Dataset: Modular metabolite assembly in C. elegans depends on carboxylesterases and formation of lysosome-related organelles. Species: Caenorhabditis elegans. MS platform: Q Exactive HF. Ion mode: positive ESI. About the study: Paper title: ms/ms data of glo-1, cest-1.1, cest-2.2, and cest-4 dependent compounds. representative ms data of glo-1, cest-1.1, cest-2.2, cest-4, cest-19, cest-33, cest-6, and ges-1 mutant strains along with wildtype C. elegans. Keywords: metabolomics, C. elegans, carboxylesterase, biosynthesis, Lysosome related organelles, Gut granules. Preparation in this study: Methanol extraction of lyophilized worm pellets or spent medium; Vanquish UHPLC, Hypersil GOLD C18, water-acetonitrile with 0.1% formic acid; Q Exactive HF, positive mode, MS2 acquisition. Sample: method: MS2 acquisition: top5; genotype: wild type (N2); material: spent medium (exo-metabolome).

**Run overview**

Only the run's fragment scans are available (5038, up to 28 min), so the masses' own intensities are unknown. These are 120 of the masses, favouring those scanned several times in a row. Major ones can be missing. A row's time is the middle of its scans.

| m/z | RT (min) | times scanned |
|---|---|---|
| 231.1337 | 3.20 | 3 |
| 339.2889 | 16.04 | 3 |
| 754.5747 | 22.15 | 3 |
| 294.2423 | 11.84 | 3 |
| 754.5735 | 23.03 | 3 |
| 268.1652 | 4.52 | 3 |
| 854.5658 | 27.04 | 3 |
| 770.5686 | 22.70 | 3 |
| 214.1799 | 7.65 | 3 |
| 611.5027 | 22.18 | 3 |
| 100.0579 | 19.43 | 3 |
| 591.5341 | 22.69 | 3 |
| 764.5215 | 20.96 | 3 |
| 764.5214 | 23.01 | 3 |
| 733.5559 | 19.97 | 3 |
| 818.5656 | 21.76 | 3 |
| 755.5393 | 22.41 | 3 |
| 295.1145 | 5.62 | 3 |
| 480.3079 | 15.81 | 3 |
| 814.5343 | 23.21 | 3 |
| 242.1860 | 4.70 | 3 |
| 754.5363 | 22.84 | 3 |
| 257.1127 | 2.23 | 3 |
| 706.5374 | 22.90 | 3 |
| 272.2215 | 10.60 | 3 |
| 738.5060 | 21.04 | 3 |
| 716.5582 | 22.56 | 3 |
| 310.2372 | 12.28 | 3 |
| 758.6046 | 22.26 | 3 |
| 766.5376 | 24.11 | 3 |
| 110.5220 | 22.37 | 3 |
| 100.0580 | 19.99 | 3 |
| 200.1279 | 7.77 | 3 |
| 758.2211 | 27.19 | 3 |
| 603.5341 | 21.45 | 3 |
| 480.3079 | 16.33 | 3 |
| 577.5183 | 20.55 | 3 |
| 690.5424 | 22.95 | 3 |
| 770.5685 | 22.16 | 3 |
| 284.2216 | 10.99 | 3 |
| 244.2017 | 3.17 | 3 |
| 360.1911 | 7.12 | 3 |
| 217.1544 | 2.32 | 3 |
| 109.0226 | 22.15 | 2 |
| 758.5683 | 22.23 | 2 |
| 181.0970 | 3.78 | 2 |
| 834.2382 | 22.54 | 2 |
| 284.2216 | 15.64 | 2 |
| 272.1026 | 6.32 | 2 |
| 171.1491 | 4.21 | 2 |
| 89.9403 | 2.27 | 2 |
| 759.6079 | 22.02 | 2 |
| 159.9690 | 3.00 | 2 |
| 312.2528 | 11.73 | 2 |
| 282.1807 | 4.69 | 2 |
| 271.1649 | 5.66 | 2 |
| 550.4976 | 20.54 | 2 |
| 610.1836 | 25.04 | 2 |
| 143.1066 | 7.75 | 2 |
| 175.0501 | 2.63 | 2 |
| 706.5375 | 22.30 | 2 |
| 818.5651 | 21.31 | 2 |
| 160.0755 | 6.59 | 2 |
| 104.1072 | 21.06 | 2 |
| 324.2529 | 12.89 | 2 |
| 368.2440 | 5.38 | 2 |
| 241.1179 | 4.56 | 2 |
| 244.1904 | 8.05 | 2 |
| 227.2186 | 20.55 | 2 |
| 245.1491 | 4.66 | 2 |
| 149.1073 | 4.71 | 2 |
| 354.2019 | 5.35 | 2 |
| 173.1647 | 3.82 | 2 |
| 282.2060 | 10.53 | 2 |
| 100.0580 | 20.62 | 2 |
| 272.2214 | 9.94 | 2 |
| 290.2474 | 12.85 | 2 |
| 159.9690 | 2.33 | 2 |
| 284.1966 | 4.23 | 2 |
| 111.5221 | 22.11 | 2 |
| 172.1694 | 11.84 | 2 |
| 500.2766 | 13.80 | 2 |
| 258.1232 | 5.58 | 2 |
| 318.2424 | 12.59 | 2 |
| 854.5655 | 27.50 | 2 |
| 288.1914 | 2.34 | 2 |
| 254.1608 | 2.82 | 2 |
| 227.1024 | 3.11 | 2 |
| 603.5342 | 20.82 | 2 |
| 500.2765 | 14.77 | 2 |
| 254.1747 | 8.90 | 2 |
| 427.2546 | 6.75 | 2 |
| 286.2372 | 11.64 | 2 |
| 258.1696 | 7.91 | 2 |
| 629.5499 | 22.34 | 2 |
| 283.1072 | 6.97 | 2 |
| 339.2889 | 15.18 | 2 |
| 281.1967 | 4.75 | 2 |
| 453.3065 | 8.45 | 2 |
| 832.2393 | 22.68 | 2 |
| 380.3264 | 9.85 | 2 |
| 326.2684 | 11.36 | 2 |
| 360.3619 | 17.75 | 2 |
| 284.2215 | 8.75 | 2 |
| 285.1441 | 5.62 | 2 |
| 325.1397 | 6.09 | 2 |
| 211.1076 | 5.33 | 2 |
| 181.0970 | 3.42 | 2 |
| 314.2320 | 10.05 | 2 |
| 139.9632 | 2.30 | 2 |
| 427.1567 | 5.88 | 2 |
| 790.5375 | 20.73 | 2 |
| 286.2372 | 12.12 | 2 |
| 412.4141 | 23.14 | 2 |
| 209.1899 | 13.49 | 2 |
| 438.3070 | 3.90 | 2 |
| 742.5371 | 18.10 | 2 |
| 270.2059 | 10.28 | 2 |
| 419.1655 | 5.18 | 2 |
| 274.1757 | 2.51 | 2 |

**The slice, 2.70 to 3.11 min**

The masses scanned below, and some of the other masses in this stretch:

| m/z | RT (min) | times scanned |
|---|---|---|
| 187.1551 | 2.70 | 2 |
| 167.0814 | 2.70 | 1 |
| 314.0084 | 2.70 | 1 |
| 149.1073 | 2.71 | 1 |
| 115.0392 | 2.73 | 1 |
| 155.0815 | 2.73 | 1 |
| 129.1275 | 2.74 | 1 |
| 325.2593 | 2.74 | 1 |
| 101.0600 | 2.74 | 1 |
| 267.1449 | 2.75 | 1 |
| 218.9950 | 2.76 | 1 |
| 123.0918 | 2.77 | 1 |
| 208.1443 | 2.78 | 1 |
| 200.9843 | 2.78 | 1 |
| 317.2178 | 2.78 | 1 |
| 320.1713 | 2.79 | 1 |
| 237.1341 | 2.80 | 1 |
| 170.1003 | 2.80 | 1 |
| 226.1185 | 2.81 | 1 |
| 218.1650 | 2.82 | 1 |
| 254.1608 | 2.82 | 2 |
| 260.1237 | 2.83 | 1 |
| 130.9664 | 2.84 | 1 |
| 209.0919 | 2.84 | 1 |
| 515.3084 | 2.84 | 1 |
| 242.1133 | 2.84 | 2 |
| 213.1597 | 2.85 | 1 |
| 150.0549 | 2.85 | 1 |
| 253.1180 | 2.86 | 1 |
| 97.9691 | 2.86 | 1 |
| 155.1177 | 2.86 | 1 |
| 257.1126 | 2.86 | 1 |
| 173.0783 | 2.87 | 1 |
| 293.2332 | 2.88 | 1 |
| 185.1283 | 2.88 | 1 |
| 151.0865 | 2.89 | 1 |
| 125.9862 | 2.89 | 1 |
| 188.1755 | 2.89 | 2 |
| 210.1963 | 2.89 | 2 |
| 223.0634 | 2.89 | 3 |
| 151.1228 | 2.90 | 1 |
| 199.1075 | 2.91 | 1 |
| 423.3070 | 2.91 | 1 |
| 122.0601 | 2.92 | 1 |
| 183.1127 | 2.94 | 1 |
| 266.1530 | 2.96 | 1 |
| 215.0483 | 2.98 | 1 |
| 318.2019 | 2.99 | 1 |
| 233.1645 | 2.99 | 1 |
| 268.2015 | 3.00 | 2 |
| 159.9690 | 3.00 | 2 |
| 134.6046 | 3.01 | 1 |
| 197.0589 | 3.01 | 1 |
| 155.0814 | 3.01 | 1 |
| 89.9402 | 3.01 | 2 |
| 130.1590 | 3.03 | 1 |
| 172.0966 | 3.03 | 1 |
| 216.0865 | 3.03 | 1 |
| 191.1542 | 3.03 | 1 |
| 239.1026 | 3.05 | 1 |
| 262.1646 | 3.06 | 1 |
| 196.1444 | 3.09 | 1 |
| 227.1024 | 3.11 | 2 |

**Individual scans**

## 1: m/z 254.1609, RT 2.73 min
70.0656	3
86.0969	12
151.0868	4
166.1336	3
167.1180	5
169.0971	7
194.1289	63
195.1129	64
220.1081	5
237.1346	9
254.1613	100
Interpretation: Likely formula C11H19N5O2 ([M+H]+, ion C11H20N5O2+). Likely class: Carboxylic acids and derivatives.
Structure candidates for C11H19N5O2 [M+H]+, most likely first: 0.35 Verpacamide A, NC(N)=NCCCC1NC(=O)C2CCCN2C1=O | 0.65 something else
Peak formulas, by exact mass: 70.0656 C4H8N+ | 86.0969 C5H12N+ | 151.0868 C8H11N2O+ | 166.1336 C9H16N3+ (C2H4N2O2 lost) | 167.1180 C9H15N2O+ (C2H5N3O lost) | 169.0971 C8H13N2O2+ (C3H7N3 lost) | 194.1289 C10H16N3O+ (CH4N2O lost) | 195.1129 C10H15N2O2+ (CH5N3 lost) | 237.1346 C11H17N4O2+ (NH3 lost) | 254.1613 C11H20N5O2+ (precursor)

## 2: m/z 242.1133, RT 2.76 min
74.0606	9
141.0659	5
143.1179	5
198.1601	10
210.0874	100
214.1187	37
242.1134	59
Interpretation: Ion formula C10H16N3O4+; adduct and structure open.
Peak formulas, by exact mass: 74.0606 C3H8NO+ | 141.0659 C6H9N2O2+ | 143.1179 C7H15N2O+ (C3HNO3 lost) | 210.0874 C9H12N3O3+ (CH4O lost) | 214.1187 C9H16N3O3+ (CO lost) | 242.1134 C10H16N3O4+ (precursor)

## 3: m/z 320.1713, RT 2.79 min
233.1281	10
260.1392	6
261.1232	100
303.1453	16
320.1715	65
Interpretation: [M+H]+ of C15H21N5O3; a weak lead is N=C(N)NCCCC1NC(=O)C(Cc2ccc(O)cc2)NC1=O or something close to it.
Peak formulas, by exact mass: 260.1392 C14H18N3O2+ (CH4N2O lost) | 261.1232 C14H17N2O3+ (CH5N3 lost) | 303.1453 C15H19N4O3+ (NH3 lost) | 320.1715 C15H22N5O3+ (precursor)

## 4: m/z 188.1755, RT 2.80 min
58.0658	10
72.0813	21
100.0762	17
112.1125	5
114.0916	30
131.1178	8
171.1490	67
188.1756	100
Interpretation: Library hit: N8-Acetylspermidine; C9H21N3O; [M+H]+; CC(O)=NCCCCNCCCN. The isomer N1-Acetylspermidine (CC(=O)NCCCNCCCCN) fits about as well. Compound class: Organic acids and derivatives > Carboximidic acids and derivatives.
Peak formulas, by exact mass: 58.0658 C3H8N+ | 72.0813 C4H10N+ | 100.0762 C5H10NO+ (C4H12N2 lost) | 112.1125 C7H14N+ (C2H8N2O lost) | 114.0916 C6H12NO+ (C3H10N2 lost) | 131.1178 C6H15N2O+ (C3H7N lost) | 171.1490 C9H19N2O+ (NH3 lost) | 188.1756 C9H22N3O+ (precursor)

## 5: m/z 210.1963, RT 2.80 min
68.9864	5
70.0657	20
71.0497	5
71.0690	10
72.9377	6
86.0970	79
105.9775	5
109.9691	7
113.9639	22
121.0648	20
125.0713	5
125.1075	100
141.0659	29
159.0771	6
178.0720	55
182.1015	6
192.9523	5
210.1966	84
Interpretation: Tentative composition C12H24N3+. A better scan would help confirm this.
Peak formulas, by exact mass: 70.0657 C4H8N+ | 86.0970 C5H12N+ | 125.1075 C7H13N2+ (C5H11N lost) | 210.1966 C12H24N3+ (precursor)

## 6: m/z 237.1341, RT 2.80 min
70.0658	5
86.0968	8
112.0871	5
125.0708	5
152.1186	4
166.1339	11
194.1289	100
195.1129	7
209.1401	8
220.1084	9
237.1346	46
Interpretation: Appears at about the same time as scan 1, and together they fit one molecule, C11H19N5O2, as [M+H]+ there and [M+H-NH3]+ here. That would make the ion C11H17N4O2+.
Peak formulas, by exact mass: 70.0658 C4H8N+ | 86.0968 C5H12N+ | 112.0871 C5H10N3+ | 125.0708 C6H9N2O+ | 152.1186 C8H14N3+ (C3H3NO2 lost) | 166.1339 C9H16N3+ (C2HNO2 lost) | 194.1289 C10H16N3O+ (HNCO lost) | 195.1129 C10H15N2O2+ (CH2N2 lost) | 209.1401 C10H17N4O+ (CO lost) | 220.1084 C11H14N3O2+ (NH3 lost) | 237.1346 C11H17N4O2+ (precursor)

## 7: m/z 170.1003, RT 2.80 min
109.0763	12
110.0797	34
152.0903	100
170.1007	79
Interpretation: Ion formula C8H13N2O2+; adduct and structure open. The selected precursor is its M+1 isotope peak.

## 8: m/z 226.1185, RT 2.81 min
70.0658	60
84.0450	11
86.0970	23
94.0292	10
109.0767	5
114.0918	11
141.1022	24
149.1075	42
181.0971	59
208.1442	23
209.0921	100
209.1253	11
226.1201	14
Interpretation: Ion formula C10H16N3O3+; adduct and structure open. Likely class: Carboxylic acids and derivatives.
Structure candidates for C10H15N3O3 [M+H]+, most likely first: 0.10 NC(=O)CCC1NC(=O)C2CCCN2C1=O (in silico) | 0.05 5-oxo-N-(pyrrolidine-2-carbonyl)pyrrolidine-2-carboxamide, O=C1CCC(C(=O)NC(=O)C2CCCN2)N1 | 0.85 something else
Peak formulas, by exact mass: 70.0658 C4H8N+ | 84.0450 C4H6NO+ | 86.0970 C5H12N+ | 94.0292 C5H4NO+ | 109.0767 C6H9N2+ | 114.0918 C6H12NO+ | 141.1022 C7H13N2O+ (C3H3NO2 lost) | 149.1075 C9H13N2+ (CH3NO3 lost) | 181.0971 C9H13N2O2+ (CH3NO lost) | 209.0921 C10H13N2O3+ (NH3 lost) | 226.1201 C10H16N3O3+ (precursor)

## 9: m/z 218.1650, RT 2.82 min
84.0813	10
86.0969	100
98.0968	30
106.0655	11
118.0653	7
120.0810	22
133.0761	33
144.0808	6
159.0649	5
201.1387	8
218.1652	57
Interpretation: Ion formula C13H20N3+; adduct and structure open.
Peak formulas, by exact mass: 84.0813 C5H10N+ | 86.0969 C5H12N+ | 98.0968 C6H12N+ | 106.0655 C7H8N+ | 118.0653 C8H8N+ | 120.0810 C8H10N+ (C5H10N2 lost) | 133.0761 C8H9N2+ (C5H11N lost) | 144.0808 C10H10N+ (C3H10N2 lost) | 201.1387 C13H17N2+ (NH3 lost) | 218.1652 C13H20N3+ (precursor)

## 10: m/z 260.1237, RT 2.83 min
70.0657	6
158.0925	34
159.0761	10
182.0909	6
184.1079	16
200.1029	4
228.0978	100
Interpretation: Tentative composition C10H18N3O5+.
Peak formulas, by exact mass: 70.0657 C4H8N+ | 158.0925 C6H12N3O2+ | 159.0761 C6H11N2O3+ | 184.1079 C8H14N3O2+ (C2H4O3 lost) | 200.1029 C8H14N3O3+ (C2H4O2 lost) | 228.0978 C9H14N3O4+ (CH4O lost)

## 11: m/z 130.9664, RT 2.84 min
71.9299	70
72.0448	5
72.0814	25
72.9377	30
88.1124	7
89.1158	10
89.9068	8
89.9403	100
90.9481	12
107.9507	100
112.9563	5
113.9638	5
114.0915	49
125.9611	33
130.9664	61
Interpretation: Likely inorganic or metal-containing ion.

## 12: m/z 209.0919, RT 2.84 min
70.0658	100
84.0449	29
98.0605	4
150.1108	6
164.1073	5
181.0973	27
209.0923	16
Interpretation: Ion formula C10H13N2O3+; adduct and structure open. Likely class: Carboxylic acids and derivatives.
Peak formulas, by exact mass: 70.0658 C4H8N+ | 84.0449 C4H6NO+ | 98.0605 C5H8NO+ | 181.0973 C9H13N2O2+ (CO lost) | 209.0923 C10H13N2O3+ (precursor)

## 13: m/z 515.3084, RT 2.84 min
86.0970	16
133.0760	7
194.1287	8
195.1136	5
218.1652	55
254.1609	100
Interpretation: By mass alone: 133.0760 C8H9N2+, 86.0970 C5H12N+. Often a marker: 86.0970 (leucine or isoleucine immonium); isomers are possible. Formula: undetermined. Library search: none.

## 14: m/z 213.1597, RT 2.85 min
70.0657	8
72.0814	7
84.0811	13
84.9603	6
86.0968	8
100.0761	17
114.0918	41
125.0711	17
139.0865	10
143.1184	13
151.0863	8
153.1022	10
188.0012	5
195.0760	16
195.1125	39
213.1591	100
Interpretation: Ion formula C11H21N2O2+; adduct and structure open.
Peak formulas, by exact mass: 70.0657 C4H8N+ | 72.0814 C4H10N+ | 84.0811 C5H10N+ | 86.0968 C5H12N+ | 100.0761 C5H10NO+ | 114.0918 C6H12NO+ (C5H9NO lost) | 125.0711 C6H9N2O+ (C5H12O lost) | 139.0865 C7H11N2O+ (C4H10O lost) | 143.1184 C7H15N2O+ (C4H6O lost) | 151.0863 C8H11N2O+ | 153.1022 C8H13N2O+ (C3H8O lost) | 213.1591 C11H21N2O2+ (precursor)

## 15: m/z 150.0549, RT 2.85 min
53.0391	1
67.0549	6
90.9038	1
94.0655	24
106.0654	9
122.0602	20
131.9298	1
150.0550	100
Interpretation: Ion formula C8H8NO2+; adduct and structure open. Likely class: Pyridines and derivatives.
Peak formulas, by exact mass: 53.0391 C4H5+ (C4H3NO2 lost) | 67.0549 C5H7+ (C3HNO2 lost) | 94.0655 C6H8N+ (C2O2 lost) | 106.0654 C7H8N+ (CO2 lost) | 122.0602 C7H8NO+ (CO lost) | 150.0550 C8H8NO2+ (precursor)

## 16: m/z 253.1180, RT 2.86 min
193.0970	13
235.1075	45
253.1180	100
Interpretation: Likely formula C12H16N2O4 ([M+H]+, ion C12H17N2O4+).
Structure candidates for C12H16N2O4 [M+H]+, most likely first: 0.22 3-ethyl-2,5-pyrazinedipropanoic acid, CCc1nc(CCC(=O)O)cnc1CCC(=O)O | 0.04 2-(3-acetamidophenoxy)-N-(2-hydroxyethyl)acetamide, CC(=O)Nc1cccc(OCC(=O)NCCO)c1 | 0.74 something else
Peak formulas, by exact mass: 193.0970 C10H13N2O2+ (C2H4O2 lost) | 235.1075 C12H15N2O3+ (H2O lost) | 253.1180 C12H17N2O4+ (precursor)

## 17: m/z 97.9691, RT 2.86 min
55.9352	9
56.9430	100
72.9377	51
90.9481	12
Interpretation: Likely inorganic or metal-containing ion.

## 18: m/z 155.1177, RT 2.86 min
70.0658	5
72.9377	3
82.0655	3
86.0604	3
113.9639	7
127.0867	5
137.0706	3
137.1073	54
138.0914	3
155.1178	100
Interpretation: Ion formula C8H15N2O+; adduct and structure open.
Peak formulas, by exact mass: 70.0658 C4H8N+ (C4H7NO lost) | 82.0655 C5H8N+ (C3H7NO lost) | 86.0604 C4H8NO+ (C4H7N lost) | 127.0867 C6H11N2O+ (C2H4 lost) | 137.1073 C8H13N2+ (H2O lost) | 138.0914 C8H12NO+ (NH3 lost) | 155.1178 C8H15N2O+ (precursor)

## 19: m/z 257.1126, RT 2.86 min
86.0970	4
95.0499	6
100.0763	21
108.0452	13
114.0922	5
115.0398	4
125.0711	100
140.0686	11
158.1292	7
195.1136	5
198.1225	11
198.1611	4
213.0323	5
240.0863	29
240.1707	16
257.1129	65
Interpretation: Likely formula C11H16N2O5 ([M+H]+, ion C11H17N2O5+).
Structure candidates for C11H16N2O5 [M+H]+, most likely first: 0.44 1-(beta-Ribofuranosyl)-1,4-dihydronicotinamide, NC(=O)C1=CN(C2OC(CO)C(O)C2O)C=CC1 | 0.10 NC(=O)C1=CN(C2OC(CO)C(O)C2O)CC=C1 | 0.08 NC(=O)C1=CC=CN(C2OC(CO)C(O)C2O)C1 | 0.38 something else
Peak formulas, by exact mass: 86.0970 C5H12N+ | 95.0499 C6H7O+ | 100.0763 C5H10NO+ | 108.0452 C6H6NO+ | 114.0922 C6H12NO+ | 115.0398 C5H7O3+ | 125.0711 C6H9N2O+ | 195.1136 C10H15N2O2+ (CH2O3 lost) | 257.1129 C11H17N2O5+ (precursor)

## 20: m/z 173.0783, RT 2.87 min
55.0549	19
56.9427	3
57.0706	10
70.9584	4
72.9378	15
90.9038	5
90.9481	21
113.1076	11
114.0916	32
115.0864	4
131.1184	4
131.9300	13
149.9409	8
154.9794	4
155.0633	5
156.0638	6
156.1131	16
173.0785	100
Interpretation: By mass alone: 115.0864 C5H11N2O+. Formula: undetermined. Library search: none.

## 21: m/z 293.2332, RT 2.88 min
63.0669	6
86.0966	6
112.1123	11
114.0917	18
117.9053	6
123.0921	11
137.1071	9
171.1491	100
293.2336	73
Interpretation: Tentative composition C16H29N4O+.
Structure candidates for C16H28N4O [M+H]+, most likely first: 0.14 CC(C)N(C)CCCCNC(=O)N(C)Cc1ccccn1 | 0.86 something else
Peak formulas, by exact mass: 86.0966 C5H12N+ | 112.1123 C7H14N+ | 114.0917 C6H12NO+ | 123.0921 C7H11N2+ | 137.1071 C8H13N2+ | 171.1491 C9H19N2O+ | 293.2336 C16H29N4O+ (precursor)

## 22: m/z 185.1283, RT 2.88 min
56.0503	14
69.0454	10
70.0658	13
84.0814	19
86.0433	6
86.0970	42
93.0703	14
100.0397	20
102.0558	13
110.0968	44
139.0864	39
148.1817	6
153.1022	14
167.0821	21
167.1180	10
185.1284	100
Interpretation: Ion formula C9H17N2O2+; adduct and structure open.
Peak formulas, by exact mass: 56.0503 C3H6N+ | 69.0454 C3H5N2+ | 70.0658 C4H8N+ | 84.0814 C5H10N+ | 86.0970 C5H12N+ (C4H5NO2 lost) | 93.0703 C7H9+ (C2H8N2O2 lost) | 100.0397 C4H6NO2+ (C5H11N lost) | 102.0558 C4H8NO2+ (C5H9N lost) | 110.0968 C7H12N+ (C2H5NO2 lost) | 139.0864 C7H11N2O+ (C2H6O lost) | 153.1022 C8H13N2O+ (CH4O lost) | 167.1180 C9H15N2O+ (H2O lost) | 185.1284 C9H17N2O2+ (precursor)

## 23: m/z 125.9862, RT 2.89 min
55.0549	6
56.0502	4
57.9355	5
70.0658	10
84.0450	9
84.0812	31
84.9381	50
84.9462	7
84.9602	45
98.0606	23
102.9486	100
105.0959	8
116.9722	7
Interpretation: Likely inorganic or metal-containing ion.

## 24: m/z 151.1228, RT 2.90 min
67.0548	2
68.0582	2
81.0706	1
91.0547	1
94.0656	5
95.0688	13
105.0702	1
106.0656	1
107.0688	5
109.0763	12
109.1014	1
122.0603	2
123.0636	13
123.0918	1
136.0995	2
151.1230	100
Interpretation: Tentative composition C9H15N2+. The call may need more than this one scan.

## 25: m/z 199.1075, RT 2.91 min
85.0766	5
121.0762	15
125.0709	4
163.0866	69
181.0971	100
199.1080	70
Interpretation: Likely formula C9H14N2O3 ([M+H]+, ion C9H15N2O3+). Likely class: Diazines.
Structure candidates for C9H14N2O3 [M+H]+, most likely first: 0.13 2-Methyl-3-(2',3',4'-trihydroxybutyl)pyrazine, Cc1nccnc1CC(O)C(O)CO | 0.13 4-(6-methylpyrazin-2-yl)butane-1,2,3-triol, Cc1cncc(CC(O)C(O)CO)n1 | 0.74 something else
Peak formulas, by exact mass: 85.0766 C4H9N2+ | 121.0762 C7H9N2+ (C2H6O3 lost) | 125.0709 C6H9N2O+ (C3H6O2 lost) | 163.0866 C9H11N2O+ (2 H2O lost) | 181.0971 C9H13N2O2+ (H2O lost) | 199.1080 C9H15N2O3+ (precursor)

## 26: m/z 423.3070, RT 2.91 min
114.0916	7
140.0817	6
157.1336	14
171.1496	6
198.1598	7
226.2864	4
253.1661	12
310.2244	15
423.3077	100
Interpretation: By mass alone: 171.1496 C9H19N2O+, 157.1336 C8H17N2O+, 114.0916 C6H12NO+. Candidate ion formulas, none certain: C21H39N6O3+ 0.11. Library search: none.

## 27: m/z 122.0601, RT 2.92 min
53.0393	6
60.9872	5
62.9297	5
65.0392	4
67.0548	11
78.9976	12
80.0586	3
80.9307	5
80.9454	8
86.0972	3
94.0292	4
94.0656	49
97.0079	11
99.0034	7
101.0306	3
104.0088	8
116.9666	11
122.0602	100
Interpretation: Ion formula C7H8NO+; adduct and structure open. May be an in-source fragment.

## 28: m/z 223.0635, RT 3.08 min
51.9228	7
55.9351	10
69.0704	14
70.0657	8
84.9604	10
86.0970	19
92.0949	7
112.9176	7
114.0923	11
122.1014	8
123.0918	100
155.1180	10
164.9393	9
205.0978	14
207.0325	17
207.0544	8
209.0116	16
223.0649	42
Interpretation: By mass alone: 123.0918 C7H11N2+, 70.0657 C4H8N+, 69.0704 C5H9+. Formula: undetermined. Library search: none.

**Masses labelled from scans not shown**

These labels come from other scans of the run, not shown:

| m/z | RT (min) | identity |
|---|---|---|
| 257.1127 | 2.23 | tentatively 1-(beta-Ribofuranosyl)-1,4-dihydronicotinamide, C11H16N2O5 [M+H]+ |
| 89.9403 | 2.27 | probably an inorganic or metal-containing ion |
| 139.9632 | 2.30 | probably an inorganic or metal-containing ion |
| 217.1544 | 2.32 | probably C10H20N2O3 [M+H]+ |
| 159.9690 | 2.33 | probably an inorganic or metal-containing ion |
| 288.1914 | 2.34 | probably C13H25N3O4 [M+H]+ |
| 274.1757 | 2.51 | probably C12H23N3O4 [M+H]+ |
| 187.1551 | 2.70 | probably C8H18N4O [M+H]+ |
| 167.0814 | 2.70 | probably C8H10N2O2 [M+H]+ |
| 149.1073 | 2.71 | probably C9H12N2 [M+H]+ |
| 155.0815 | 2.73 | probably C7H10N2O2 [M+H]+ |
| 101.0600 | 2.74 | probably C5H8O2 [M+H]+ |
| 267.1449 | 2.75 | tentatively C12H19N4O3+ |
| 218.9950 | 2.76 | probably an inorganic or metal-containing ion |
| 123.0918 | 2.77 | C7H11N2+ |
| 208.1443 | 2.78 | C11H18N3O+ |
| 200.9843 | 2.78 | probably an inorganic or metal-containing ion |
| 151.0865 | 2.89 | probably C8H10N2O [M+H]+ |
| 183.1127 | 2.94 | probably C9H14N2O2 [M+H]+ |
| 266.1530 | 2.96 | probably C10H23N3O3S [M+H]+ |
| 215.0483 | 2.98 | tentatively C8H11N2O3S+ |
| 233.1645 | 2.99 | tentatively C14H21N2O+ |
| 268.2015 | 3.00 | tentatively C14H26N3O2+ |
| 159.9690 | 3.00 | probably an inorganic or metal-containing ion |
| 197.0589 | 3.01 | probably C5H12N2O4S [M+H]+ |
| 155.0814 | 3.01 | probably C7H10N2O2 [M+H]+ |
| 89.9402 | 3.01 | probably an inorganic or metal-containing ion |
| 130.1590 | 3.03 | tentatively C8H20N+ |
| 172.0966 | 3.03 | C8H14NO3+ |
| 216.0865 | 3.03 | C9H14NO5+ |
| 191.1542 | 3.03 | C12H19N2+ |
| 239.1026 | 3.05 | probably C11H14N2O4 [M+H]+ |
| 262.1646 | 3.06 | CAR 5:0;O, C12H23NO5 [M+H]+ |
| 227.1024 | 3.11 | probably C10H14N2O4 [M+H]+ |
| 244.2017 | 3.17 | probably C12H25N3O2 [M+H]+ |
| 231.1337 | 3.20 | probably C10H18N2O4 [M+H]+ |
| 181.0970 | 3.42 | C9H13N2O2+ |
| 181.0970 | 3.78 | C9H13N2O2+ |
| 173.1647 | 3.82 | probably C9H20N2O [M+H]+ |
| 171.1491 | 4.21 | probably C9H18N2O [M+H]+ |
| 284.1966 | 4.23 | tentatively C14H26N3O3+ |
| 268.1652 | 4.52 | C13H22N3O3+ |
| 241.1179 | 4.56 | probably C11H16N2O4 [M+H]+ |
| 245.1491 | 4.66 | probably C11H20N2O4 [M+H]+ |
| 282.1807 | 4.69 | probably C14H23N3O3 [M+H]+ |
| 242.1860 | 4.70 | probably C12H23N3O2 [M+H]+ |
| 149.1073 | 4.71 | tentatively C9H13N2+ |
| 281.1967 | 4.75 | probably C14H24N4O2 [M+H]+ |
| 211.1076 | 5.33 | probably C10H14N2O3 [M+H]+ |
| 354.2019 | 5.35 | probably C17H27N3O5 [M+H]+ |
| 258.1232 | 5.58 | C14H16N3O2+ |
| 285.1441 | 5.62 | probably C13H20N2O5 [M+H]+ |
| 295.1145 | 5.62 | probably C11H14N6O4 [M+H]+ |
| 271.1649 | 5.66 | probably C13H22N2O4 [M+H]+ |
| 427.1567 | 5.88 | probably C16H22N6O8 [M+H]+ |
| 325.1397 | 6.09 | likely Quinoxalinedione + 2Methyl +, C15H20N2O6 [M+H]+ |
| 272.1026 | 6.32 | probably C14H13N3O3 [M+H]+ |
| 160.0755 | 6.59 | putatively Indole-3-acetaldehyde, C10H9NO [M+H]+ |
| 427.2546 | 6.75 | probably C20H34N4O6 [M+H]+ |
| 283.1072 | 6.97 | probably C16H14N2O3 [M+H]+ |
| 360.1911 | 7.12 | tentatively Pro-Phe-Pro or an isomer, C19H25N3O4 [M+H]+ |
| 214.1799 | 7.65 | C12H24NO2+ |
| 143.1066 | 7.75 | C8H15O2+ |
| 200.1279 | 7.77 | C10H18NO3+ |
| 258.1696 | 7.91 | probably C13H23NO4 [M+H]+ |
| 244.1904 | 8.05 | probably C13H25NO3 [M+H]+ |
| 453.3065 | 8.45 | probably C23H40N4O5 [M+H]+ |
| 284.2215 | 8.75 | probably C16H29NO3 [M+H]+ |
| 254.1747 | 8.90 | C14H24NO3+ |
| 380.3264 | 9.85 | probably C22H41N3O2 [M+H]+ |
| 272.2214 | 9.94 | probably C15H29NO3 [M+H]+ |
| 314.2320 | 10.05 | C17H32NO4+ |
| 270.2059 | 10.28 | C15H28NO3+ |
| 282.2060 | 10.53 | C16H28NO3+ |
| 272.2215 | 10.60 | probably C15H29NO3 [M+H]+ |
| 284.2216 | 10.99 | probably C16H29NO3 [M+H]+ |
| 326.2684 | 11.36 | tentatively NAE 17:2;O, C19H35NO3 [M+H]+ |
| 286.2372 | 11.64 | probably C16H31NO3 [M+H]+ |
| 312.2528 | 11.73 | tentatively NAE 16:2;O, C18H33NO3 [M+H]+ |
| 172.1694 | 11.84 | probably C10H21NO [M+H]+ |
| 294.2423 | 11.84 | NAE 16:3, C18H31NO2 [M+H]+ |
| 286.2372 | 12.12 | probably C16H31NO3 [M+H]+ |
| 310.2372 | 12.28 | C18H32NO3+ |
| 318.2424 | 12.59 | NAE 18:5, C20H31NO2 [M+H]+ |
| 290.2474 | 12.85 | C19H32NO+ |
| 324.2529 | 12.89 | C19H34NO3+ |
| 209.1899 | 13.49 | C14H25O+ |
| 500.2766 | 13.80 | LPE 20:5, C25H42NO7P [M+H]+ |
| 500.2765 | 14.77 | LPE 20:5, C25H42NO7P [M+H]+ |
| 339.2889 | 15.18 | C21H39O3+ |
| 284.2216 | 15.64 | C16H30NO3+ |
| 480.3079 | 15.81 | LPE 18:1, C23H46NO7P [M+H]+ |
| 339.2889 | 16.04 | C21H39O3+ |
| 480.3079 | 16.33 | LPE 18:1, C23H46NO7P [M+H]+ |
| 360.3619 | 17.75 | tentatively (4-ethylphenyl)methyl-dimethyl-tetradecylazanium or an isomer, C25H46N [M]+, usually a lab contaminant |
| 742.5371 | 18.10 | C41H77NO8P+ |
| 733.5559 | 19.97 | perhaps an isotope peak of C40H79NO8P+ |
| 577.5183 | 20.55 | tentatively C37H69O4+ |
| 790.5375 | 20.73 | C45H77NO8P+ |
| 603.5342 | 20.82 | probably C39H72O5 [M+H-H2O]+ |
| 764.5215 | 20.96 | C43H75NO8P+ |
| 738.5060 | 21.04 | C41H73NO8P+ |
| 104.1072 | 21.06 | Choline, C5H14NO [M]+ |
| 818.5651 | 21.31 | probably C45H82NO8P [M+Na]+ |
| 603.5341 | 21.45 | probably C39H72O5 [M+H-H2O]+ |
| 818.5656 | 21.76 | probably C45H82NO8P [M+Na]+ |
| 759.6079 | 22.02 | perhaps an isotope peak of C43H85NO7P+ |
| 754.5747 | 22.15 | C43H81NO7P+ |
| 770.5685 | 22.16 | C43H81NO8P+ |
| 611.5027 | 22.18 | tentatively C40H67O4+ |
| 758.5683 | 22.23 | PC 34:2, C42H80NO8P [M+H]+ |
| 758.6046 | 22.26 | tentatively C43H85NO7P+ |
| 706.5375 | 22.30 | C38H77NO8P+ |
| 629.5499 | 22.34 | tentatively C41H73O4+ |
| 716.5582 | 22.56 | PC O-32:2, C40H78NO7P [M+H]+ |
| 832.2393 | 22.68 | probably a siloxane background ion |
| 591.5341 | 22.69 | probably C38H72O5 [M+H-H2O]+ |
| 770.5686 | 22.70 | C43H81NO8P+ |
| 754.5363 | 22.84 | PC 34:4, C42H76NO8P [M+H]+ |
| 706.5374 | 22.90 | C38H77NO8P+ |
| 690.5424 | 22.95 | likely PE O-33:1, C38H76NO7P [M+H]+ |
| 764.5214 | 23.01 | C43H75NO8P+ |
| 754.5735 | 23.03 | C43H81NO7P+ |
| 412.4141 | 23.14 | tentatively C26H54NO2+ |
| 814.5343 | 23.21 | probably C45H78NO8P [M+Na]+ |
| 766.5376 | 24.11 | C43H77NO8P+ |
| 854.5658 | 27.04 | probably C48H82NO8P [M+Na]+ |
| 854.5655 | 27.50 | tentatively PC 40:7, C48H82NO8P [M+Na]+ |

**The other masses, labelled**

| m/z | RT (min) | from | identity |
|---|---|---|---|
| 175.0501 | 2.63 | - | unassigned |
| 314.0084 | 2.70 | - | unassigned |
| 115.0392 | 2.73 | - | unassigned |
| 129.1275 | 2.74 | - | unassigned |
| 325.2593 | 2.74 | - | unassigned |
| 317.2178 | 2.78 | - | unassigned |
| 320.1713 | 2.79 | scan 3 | tentatively N=C(N)NCCCC1NC(=O)C(Cc2ccc(O)cc2)NC1=O or an isomer, C15H21N5O3 [M+H]+ |
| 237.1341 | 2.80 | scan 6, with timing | probably [M+H-NH3]+ of the molecule that gives 254.1608 (C11H19N5O2) |
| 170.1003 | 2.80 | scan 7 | perhaps an isotope peak of C8H13N2O2+ |
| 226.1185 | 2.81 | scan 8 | C10H16N3O3+ |
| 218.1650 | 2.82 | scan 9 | C13H20N3+ |
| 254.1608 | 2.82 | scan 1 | probably C11H19N5O2 [M+H]+ |
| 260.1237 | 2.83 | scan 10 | tentatively C10H18N3O5+ |
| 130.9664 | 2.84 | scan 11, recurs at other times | probably an inorganic or metal-containing ion (perhaps background, or a peak's tail) |
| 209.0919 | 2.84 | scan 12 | C10H13N2O3+ |
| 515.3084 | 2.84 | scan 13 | unassigned |
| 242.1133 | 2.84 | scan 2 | C10H16N3O4+ |
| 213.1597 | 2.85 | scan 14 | C11H21N2O2+ |
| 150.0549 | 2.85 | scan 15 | C8H8NO2+ |
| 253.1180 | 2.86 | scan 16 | probably C12H16N2O4 [M+H]+ |
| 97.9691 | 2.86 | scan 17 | probably an inorganic or metal-containing ion |
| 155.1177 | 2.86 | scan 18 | C8H15N2O+ |
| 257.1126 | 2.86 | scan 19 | probably C11H16N2O5 [M+H]+ |
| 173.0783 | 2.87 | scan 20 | unassigned |
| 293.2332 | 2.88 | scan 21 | tentatively C16H29N4O+ |
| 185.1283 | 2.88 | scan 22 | C9H17N2O2+ |
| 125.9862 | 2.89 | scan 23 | probably an inorganic or metal-containing ion |
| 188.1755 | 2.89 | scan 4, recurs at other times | putatively N8-Acetylspermidine or an isomer, C9H21N3O [M+H]+ (perhaps background, or a peak's tail) |
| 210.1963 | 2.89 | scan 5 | tentatively C12H24N3+ |
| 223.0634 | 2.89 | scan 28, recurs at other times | unassigned (perhaps background, or a peak's tail) |
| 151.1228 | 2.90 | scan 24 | tentatively C9H15N2+ |
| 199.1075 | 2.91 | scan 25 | probably C9H14N2O3 [M+H]+ |
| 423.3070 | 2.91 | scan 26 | unassigned |
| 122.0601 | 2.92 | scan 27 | probably C7H8NO+ |
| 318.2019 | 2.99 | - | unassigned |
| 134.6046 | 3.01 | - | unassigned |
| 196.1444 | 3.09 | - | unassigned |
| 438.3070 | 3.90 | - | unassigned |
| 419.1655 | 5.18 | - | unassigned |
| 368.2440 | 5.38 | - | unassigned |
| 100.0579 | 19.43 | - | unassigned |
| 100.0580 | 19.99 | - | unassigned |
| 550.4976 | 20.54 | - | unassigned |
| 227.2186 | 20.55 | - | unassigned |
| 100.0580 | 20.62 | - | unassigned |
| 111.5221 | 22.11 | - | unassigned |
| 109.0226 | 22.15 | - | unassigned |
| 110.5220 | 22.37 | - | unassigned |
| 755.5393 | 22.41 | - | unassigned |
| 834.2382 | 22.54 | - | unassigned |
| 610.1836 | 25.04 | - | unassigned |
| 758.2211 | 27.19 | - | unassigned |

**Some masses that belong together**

- At 2.82 min, 2 masses probably come from one molecule, C11H19N5O2: 254.1608 [M+H]+ and 237.1341 [M+H-NH3]+.